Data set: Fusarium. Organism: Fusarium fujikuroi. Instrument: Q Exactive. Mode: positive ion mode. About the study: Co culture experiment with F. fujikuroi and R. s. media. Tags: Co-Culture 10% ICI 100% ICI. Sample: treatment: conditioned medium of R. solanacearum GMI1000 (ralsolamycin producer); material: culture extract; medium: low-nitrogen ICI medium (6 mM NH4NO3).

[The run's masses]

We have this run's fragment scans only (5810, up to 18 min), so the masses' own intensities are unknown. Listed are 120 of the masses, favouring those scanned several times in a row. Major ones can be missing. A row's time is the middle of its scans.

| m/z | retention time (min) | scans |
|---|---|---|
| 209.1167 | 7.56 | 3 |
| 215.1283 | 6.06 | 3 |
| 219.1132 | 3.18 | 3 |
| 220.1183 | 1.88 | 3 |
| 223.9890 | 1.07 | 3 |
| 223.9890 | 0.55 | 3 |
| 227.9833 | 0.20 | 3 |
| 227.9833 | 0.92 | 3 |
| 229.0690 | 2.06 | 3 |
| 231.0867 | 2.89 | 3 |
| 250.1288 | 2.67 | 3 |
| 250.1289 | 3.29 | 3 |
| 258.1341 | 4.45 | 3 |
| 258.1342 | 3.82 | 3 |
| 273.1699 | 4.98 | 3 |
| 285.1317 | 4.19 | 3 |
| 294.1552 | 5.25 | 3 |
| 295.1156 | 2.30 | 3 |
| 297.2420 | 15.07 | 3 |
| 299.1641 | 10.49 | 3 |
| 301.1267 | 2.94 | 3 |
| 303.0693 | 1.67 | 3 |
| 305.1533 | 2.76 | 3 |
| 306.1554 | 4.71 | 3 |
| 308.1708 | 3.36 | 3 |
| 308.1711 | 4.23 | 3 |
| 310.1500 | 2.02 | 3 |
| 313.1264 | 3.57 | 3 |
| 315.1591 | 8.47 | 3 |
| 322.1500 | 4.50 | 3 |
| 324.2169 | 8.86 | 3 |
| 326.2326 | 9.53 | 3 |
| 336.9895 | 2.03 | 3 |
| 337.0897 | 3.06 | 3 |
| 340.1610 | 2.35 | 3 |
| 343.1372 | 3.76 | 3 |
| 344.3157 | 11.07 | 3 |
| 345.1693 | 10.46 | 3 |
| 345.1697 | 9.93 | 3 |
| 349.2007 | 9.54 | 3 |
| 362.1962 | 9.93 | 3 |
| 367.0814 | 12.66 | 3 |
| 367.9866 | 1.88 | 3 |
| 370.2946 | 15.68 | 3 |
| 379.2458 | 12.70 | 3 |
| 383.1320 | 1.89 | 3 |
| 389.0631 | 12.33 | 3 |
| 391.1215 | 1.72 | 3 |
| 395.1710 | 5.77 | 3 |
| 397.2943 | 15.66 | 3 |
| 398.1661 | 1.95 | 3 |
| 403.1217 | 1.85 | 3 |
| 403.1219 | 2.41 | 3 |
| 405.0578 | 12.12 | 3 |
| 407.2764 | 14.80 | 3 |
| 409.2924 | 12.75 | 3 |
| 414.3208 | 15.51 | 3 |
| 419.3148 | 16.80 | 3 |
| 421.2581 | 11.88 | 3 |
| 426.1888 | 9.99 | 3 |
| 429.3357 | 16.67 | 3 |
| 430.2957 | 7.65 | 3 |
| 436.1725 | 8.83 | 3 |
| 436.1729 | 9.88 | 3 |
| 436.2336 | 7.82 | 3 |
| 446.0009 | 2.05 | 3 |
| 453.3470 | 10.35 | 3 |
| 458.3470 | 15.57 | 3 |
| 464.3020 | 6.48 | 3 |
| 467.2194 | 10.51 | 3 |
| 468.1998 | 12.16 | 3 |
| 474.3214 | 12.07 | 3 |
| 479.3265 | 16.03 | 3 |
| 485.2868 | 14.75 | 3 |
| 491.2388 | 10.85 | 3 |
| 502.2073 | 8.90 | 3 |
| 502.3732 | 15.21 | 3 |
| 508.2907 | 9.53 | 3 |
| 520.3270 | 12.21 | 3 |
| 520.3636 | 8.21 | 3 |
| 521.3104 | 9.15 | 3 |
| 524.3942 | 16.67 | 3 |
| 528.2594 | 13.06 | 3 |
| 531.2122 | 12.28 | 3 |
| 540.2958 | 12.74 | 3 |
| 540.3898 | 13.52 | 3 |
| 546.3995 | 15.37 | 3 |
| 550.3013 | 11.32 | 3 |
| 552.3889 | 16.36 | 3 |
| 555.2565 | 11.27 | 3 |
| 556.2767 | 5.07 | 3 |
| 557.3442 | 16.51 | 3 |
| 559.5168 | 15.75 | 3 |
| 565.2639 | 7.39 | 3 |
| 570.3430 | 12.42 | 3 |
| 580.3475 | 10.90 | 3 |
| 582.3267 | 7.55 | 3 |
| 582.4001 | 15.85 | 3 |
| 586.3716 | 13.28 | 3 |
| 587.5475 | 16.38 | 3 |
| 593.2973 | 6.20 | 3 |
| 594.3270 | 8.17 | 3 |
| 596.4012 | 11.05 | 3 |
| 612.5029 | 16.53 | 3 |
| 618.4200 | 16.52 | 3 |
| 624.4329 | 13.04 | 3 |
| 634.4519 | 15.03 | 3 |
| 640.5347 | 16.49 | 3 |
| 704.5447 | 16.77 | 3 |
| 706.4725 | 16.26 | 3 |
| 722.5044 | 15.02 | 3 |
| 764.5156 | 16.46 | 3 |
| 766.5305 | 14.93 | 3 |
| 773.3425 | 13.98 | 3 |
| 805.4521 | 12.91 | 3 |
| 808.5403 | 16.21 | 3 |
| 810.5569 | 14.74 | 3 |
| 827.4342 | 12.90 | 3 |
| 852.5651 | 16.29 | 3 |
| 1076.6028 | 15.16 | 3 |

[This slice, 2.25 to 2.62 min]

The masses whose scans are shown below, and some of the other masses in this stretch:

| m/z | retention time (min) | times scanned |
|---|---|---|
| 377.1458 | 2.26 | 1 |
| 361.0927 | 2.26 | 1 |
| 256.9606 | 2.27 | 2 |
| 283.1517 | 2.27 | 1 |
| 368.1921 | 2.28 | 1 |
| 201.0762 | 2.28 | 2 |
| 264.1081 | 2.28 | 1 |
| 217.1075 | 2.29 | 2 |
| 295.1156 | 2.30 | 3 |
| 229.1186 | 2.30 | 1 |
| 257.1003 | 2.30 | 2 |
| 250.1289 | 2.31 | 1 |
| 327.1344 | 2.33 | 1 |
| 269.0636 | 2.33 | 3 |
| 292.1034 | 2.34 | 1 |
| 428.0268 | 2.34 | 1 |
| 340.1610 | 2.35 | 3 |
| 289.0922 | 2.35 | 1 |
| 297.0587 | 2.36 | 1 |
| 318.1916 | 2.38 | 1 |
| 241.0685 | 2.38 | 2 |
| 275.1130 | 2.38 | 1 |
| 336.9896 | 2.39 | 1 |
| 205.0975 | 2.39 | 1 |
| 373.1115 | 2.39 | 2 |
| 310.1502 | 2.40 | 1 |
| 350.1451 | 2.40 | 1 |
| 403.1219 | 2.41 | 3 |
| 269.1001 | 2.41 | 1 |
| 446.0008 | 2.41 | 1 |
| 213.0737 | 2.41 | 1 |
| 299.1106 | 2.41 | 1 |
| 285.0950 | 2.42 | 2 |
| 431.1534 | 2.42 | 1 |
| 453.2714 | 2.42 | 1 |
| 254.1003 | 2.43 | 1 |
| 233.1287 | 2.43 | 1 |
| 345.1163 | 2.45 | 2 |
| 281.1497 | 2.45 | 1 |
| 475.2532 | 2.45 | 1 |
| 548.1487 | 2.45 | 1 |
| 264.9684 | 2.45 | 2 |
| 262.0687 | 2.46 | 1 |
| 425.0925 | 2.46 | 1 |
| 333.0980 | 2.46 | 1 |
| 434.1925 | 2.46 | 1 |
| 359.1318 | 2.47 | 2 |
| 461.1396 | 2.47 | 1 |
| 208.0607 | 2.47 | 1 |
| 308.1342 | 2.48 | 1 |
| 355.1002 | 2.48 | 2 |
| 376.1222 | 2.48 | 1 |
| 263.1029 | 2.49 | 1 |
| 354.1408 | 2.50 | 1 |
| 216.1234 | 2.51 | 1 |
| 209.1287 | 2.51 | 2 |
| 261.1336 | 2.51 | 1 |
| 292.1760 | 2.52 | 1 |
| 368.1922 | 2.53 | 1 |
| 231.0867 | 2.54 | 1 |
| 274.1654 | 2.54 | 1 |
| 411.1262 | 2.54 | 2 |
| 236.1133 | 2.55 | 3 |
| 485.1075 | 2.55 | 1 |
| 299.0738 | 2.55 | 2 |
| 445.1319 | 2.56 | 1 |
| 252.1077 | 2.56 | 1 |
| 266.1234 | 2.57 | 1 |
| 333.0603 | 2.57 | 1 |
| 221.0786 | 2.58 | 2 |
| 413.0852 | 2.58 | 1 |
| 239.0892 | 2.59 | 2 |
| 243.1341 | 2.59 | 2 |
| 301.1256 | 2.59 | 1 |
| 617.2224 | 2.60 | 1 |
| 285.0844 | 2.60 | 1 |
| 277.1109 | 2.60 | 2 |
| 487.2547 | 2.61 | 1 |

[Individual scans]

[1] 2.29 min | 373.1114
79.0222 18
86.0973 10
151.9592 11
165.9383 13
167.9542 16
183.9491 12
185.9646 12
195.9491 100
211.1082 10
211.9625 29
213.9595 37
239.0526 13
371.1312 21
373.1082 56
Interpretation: Likely iron adduct ion: FeC14H27N3O3S+.

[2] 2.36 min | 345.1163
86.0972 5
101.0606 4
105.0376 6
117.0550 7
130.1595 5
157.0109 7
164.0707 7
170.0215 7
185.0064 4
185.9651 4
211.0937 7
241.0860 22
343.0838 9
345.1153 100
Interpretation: Likely calcium adduct ion: CaC13H25N2O4S+.

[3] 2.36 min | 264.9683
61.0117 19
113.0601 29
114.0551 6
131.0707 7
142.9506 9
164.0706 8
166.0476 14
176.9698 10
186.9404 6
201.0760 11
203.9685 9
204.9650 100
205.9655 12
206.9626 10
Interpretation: No confident formula. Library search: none.

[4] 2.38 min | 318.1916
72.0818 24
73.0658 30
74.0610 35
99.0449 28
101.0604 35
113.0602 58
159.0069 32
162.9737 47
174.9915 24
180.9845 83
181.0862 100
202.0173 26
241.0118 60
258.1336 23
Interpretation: Fragments with one fitting formula: 113.0602 C6H9O2+, 101.0604 C5H9O2+, 99.0449 C5H7O2+, 74.0610 C3H8NO+, 73.0658 C4H9O+, 72.0818 C4H10N+. No confident formula. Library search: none.

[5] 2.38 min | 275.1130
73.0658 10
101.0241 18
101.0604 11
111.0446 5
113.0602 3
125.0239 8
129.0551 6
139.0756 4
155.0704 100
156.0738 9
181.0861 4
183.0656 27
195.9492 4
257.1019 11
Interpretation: Tentative composition C12H19O7+.
Annotated peaks:
- 73.0658 C4H9O+
- 101.0241 C4H5O3+
- 101.0604 C5H9O2+
- 111.0446 C6H7O2+
- 125.0239 C6H5O3+
- 129.0551 C6H9O3+
- 155.0704 C8H11O3+
- 183.0656 C9H11O4+
- 257.1019 C12H17O6+

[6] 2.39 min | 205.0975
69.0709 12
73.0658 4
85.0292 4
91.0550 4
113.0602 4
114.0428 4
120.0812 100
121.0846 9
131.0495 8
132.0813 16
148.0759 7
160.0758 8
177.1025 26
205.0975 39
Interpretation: [M+H]+ of C11H12N2O2; a weak lead is O=C1CNC(=O)C(Cc2ccccc2)N1 or something close to it. Likely class: Carboxylic acids and derivatives.
Annotated peaks:
- 69.0709 C5H9+
- 120.0812 C8H10N+
- 131.0495 C9H7O+
- 132.0813 C9H10N+
- 148.0759 C9H10NO+
- 160.0758 C10H10NO+
- 177.1025 C10H13N2O+

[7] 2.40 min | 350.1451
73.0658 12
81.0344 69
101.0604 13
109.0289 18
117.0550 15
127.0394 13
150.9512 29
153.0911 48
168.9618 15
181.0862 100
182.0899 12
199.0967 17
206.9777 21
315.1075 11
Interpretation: Tentative composition C14H24NO9+. This ion alone may not settle the call.
Annotated peaks:
- 73.0658 C4H9O+
- 81.0344 C5H5O+
- 101.0604 C5H9O2+
- 109.0289 C6H5O2+
- 117.0550 C5H9O3+
- 127.0394 C6H7O3+
- 153.0911 C9H13O2+
- 181.0862 C10H13O3+
- 199.0967 C10H15O4+
- 206.9777 C5H3O9+
- 315.1075 C14H19O8+

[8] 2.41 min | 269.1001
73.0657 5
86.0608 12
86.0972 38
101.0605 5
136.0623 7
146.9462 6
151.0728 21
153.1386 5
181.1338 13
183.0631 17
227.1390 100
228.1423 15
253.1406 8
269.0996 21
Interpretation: Fragments with one fitting formula: 86.0972 C5H12N+, 86.0608 C4H8NO+, 73.0657 C4H9O+. No confident formula. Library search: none.

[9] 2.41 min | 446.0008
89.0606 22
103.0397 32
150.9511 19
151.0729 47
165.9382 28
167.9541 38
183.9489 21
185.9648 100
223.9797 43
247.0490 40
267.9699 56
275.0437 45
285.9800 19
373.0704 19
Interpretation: Reads as inorganic or metal-containing ion. A better scan would help confirm this.

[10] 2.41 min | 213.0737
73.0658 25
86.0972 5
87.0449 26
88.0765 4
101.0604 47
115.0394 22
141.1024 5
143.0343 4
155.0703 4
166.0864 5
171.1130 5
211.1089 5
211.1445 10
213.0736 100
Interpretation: Fragments with one fitting formula: 115.0394 C5H7O3+, 101.0604 C5H9O2+, 87.0449 C4H7O2+, 73.0658 C4H9O+. No confident formula. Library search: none.

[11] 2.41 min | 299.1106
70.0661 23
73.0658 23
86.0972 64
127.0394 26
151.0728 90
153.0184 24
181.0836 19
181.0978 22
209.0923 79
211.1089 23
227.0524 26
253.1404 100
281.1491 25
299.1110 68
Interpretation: Fragments with one fitting formula: 127.0394 C6H7O3+, 86.0972 C5H12N+, 73.0658 C4H9O+, 70.0661 C4H8N+. No confident formula. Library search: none.

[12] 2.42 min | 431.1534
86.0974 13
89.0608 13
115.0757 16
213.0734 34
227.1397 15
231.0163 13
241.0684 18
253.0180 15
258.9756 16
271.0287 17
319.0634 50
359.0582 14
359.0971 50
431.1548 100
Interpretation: Reads as metal adduct ion.

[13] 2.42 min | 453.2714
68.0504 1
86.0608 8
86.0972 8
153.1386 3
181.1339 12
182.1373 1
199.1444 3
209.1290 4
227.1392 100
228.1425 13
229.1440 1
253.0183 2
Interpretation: The ion is C22H37N4O6+. Likely class: Carboxylic acids and derivatives.
Annotated peaks:
- 86.0608 C4H8NO+
- 86.0972 C5H12N+
- 181.1339 C10H17N2O+
- 227.1392 C11H19N2O3+

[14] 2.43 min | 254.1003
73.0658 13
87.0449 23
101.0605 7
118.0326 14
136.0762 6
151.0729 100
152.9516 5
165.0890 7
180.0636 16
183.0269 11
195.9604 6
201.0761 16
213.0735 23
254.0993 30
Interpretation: Tentative composition C10H17NNaO5+. This ion alone may not settle the call.
Annotated peaks:
- 73.0658 C4H9O+
- 87.0449 C4H7O2+
- 101.0605 C5H9O2+
- 136.0762 C8H10NO+
- 151.0729 C7H12NaO2+
- 165.0890 C8H14NaO2+
- 180.0636 C7H11NNaO3+
- 183.0269 C6H8NaO5+
- 201.0761 C9H13O5+
- 213.0735 C8H14NaO5+
- 254.0993 C10H17NNaO5+ precursor

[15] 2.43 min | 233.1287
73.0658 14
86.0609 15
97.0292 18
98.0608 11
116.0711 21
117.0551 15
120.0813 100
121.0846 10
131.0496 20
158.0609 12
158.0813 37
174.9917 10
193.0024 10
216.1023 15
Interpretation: Ion C13H17N2O2+, likely [M+H]+ of C13H16N2O2; structure open.
Possible structures for C13H16N2O2 [M+H]+ (probability):
- NC(Cc1ccccc1)C(=O)N1CCCC1=O (in silico) (0.08)
- 3-benzyl-1,6-dimethylpiperazine-2,5-dione, CC1C(=O)NC(Cc2ccccc2)C(=O)N1C (0.03)
- not listed (0.89)
Annotated peaks:
- 73.0658 C4H9O+
- 86.0609 C4H8NO+
- 97.0292 C5H5O2+
- 98.0608 C5H8NO+
- 116.0711 C5H10NO2+
- 120.0813 C8H10N+
- 131.0496 C9H7O+
- 158.0609 C10H8NO+
- 216.1023 C13H14NO2+

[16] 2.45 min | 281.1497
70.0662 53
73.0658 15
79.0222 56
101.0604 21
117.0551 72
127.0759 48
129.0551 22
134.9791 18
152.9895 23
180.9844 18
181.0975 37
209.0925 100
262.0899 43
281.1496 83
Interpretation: Tentative composition C14H21N2O4+. The call may need more than this one scan.
Annotated peaks:
- 70.0662 C4H8N+
- 73.0658 C4H9O+
- 101.0604 C5H9O2+
- 117.0551 C5H9O3+
- 127.0759 C7H11O2+
- 129.0551 C6H9O3+
- 181.0975 C9H13N2O2+
- 209.0925 C10H13N2O3+
- 281.1496 C14H21N2O4+ precursor

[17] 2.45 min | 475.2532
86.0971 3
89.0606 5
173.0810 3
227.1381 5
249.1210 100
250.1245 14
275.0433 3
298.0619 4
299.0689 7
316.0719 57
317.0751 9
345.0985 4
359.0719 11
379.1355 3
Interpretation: The ion is C22H36N4NaO6+. This ion alone may not settle the call.
Annotated peaks:
- 227.1381 C9H20N2NaO3+

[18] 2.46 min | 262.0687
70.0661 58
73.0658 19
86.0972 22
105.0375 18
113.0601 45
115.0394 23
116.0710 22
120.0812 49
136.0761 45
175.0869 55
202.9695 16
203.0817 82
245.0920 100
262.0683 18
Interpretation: Fragments with one fitting formula: 120.0812 C8H10N+, 116.0710 C5H10NO2+, 115.0394 C5H7O3+, 113.0601 C6H9O2+, 73.0658 C4H9O+, 70.0661 C4H8N+. No confident formula. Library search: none.

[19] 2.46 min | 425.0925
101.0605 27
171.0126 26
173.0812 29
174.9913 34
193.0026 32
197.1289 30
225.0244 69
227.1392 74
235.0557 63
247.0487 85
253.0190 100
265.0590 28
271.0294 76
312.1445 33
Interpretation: Fragments with one fitting formula: 101.0605 C5H9O2+. No confident formula. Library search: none.

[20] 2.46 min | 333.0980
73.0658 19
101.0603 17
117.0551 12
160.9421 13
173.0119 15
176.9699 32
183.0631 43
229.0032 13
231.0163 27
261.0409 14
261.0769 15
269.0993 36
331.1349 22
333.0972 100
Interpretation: Fragments with one fitting formula: 117.0551 C5H9O3+, 101.0603 C5H9O2+, 73.0658 C4H9O+. No confident formula. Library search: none.

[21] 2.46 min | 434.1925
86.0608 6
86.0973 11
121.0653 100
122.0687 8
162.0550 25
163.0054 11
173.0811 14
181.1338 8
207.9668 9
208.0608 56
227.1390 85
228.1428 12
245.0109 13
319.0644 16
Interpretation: Fragments with one fitting formula: 86.0973 C5H12N+, 86.0608 C4H8NO+. No confident formula. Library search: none.

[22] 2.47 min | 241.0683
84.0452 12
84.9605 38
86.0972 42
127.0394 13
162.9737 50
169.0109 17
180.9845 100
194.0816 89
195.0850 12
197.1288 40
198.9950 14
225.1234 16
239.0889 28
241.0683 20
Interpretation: Fragments with one fitting formula: 127.0394 C6H7O3+. No confident formula. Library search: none.

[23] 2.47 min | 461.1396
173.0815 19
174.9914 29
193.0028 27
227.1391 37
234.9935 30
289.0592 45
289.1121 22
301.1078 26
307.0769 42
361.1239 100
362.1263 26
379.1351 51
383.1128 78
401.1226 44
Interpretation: No confident formula. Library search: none.

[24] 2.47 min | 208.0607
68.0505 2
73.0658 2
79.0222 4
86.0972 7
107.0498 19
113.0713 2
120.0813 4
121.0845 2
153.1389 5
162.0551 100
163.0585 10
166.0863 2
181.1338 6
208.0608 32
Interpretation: Ion C10H10NO4+, likely [M+H]+ of C10H9NO4; structure open.
Possible structures for C10H9NO4 [M+H]+ (probability):
- O=C1NC(C(=O)O)Cc2ccc(O)cc21 (0.13)
- JS-1, O=C(O)C1Cc2cc(O)c(O)cc2C=N1 (0.04)
- not listed (0.83)
Annotated peaks:
- 107.0498 C7H7O+
- 162.0551 C9H8NO2+
- 208.0608 C10H10NO4+ precursor

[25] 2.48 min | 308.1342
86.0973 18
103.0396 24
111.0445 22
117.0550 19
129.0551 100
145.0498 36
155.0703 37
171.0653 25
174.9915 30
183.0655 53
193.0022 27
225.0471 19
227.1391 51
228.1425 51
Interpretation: Ion C12H22NO8+, likely [M+NH4]+ of C12H18O8; structure open.
Annotated peaks:
- 103.0396 C4H7O3+
- 111.0445 C6H7O2+
- 117.0550 C5H9O3+
- 129.0551 C6H9O3+
- 145.0498 C6H9O4+
- 155.0703 C8H11O3+
- 171.0653 C8H11O4+
- 183.0655 C9H11O4+

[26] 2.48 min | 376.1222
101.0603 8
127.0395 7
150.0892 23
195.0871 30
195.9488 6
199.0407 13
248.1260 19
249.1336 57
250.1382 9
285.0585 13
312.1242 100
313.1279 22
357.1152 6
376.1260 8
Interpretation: Fragments with one fitting formula: 127.0395 C6H7O3+, 101.0603 C5H9O2+. No confident formula. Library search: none.

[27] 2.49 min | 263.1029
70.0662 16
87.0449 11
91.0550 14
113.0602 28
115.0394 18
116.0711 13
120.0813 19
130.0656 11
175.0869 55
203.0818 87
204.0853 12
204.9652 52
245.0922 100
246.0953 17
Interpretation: [M+H]+ of C13H14N2O4; a weak lead is O=C(O)CC1NC(=O)C(Cc2ccccc2)NC1=O or something close to it. Likely class: Carboxylic acids and derivatives.
Possible structures for C13H14N2O4 [M+H]+ (probability):
- O=C(O)CC1NC(=O)C(Cc2ccccc2)NC1=O (0.42)
- not listed (0.58)
Annotated peaks:
- 70.0662 C4H8N+
- 87.0449 C4H7O2+
- 91.0550 C7H7+
- 113.0602 C6H9O2+
- 115.0394 C5H7O3+
- 116.0711 C5H10NO2+
- 120.0813 C8H10N+
- 130.0656 C9H8N+
- 175.0869 C10H11N2O+
- 203.0818 C11H11N2O2+
- 245.0922 C13H13N2O3+

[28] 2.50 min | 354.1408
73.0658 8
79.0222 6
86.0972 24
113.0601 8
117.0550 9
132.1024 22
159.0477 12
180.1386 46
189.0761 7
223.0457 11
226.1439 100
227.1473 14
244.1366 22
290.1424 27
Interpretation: Tentative composition C13H24NO10+. A better scan would help confirm this.
Annotated peaks:
- 73.0658 C4H9O+
- 113.0601 C6H9O2+
- 117.0550 C5H9O3+
- 180.1386 C11H18NO+
- 189.0761 C8H13O5+
- 223.0457 C7H11O8+

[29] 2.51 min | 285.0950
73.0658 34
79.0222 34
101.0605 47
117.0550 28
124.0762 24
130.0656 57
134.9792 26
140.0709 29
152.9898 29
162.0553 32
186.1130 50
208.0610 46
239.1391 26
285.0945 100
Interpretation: Fragments with one fitting formula: 130.0656 C9H8N+, 124.0762 C7H10NO+, 117.0550 C5H9O3+, 101.0605 C5H9O2+, 73.0658 C4H9O+. No confident formula. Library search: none.

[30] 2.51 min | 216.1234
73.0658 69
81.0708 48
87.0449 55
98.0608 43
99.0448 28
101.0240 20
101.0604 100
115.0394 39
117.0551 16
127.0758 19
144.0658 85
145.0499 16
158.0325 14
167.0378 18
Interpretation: Precursor ion composition C10H18NO4+; no structure assigned.
Annotated peaks:
- 73.0658 C4H9O+
- 81.0708 C6H9+
- 87.0449 C4H7O2+
- 98.0608 C5H8NO+
- 99.0448 C5H7O2+
- 101.0240 C4H5O3+
- 101.0604 C5H9O2+
- 115.0394 C5H7O3+
- 117.0551 C5H9O3+
- 127.0758 C7H11O2+
- 144.0658 C6H10NO3+
- 145.0499 C6H9O4+

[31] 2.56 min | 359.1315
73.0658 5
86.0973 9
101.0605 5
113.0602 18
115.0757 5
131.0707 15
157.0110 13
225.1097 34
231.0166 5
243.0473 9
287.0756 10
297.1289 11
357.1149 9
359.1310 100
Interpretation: Fragments with one fitting formula: 131.0707 C6H11O3+, 113.0602 C6H9O2+, 101.0605 C5H9O2+, 86.0973 C5H12N+, 73.0658 C4H9O+. No confident formula. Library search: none.

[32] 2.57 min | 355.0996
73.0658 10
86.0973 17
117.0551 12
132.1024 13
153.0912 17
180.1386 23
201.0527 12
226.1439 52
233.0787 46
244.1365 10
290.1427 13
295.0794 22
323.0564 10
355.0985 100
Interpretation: Losses from the precursor: C2H4O2 to 295.0794. Fragments with one fitting formula: 132.1024 C6H14NO2+, 117.0551 C5H9O3+, 86.0973 C5H12N+, 73.0658 C4H9O+. No confident formula. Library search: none.

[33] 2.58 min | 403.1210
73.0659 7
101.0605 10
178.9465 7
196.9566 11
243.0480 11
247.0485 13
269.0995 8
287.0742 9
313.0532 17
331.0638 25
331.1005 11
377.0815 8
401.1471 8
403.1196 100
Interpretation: Fragments with one fitting formula: 101.0605 C5H9O2+, 73.0659 C4H9O+. No confident formula. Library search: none.

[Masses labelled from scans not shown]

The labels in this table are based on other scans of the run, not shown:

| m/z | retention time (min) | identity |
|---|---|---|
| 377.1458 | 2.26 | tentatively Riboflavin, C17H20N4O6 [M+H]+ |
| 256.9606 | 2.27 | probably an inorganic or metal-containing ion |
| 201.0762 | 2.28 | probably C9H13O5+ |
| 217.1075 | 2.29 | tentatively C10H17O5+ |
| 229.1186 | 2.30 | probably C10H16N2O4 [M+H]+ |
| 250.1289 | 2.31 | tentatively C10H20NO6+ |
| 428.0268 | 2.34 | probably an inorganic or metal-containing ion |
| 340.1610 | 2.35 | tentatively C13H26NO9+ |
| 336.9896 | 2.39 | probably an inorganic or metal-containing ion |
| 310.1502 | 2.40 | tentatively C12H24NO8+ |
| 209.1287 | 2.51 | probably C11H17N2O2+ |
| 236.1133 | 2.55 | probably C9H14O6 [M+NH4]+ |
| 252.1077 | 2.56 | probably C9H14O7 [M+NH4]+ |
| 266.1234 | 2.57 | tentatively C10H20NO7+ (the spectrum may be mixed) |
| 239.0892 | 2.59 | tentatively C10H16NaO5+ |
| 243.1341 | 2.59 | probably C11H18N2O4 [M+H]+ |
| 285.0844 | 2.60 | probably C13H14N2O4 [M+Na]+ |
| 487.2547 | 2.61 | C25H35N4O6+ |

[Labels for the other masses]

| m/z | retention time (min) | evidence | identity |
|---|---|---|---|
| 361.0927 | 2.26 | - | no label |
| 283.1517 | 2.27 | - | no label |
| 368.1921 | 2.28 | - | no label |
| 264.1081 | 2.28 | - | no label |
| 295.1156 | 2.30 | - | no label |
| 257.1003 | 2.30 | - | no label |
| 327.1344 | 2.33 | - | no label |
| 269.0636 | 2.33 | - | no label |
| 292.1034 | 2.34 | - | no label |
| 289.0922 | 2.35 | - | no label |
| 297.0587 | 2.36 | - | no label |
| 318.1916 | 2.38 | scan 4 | no label |
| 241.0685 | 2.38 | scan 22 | no label |
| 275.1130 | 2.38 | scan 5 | tentatively C12H19O7+ |
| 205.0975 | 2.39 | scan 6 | tentatively O=C1CNC(=O)C(Cc2ccccc2)N1 or an isomer, C11H12N2O2 [M+H]+ |
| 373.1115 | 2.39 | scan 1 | probably an iron adduct ion |
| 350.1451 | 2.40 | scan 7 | tentatively C14H24NO9+ |
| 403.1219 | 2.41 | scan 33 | no label |
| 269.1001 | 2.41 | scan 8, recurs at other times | no label (perhaps background, or a peak's tail) |
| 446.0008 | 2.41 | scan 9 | probably an inorganic or metal-containing ion |
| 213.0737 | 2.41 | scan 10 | no label |
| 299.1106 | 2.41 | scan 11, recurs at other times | no label (perhaps background, or a peak's tail) |
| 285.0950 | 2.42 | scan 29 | no label |
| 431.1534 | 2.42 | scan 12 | probably a metal adduct ion |
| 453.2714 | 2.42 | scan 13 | C22H37N4O6+ |
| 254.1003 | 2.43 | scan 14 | tentatively C10H17NNaO5+ |
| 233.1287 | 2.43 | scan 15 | probably C13H16N2O2 [M+H]+ |
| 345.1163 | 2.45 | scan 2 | probably a calcium adduct ion |
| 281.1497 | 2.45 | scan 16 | tentatively C14H21N2O4+ |
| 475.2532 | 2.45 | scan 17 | probably C22H36N4NaO6+ |
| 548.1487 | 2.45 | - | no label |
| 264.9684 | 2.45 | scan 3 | no label |
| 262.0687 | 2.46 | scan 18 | no label |
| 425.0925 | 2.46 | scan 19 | no label |
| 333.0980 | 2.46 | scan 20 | no label |
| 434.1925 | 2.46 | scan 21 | no label |
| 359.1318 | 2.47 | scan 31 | no label |
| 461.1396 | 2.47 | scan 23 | no label |
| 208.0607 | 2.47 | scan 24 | probably C10H9NO4 [M+H]+ |
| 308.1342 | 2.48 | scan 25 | probably C12H18O8 [M+NH4]+ |
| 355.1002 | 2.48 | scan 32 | no label |
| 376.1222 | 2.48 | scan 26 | no label |
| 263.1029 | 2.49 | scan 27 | tentatively O=C(O)CC1NC(=O)C(Cc2ccccc2)NC1=O or an isomer, C13H14N2O4 [M+H]+ |
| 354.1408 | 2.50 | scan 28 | tentatively C13H24NO10+ |
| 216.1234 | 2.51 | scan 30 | C10H18NO4+ |
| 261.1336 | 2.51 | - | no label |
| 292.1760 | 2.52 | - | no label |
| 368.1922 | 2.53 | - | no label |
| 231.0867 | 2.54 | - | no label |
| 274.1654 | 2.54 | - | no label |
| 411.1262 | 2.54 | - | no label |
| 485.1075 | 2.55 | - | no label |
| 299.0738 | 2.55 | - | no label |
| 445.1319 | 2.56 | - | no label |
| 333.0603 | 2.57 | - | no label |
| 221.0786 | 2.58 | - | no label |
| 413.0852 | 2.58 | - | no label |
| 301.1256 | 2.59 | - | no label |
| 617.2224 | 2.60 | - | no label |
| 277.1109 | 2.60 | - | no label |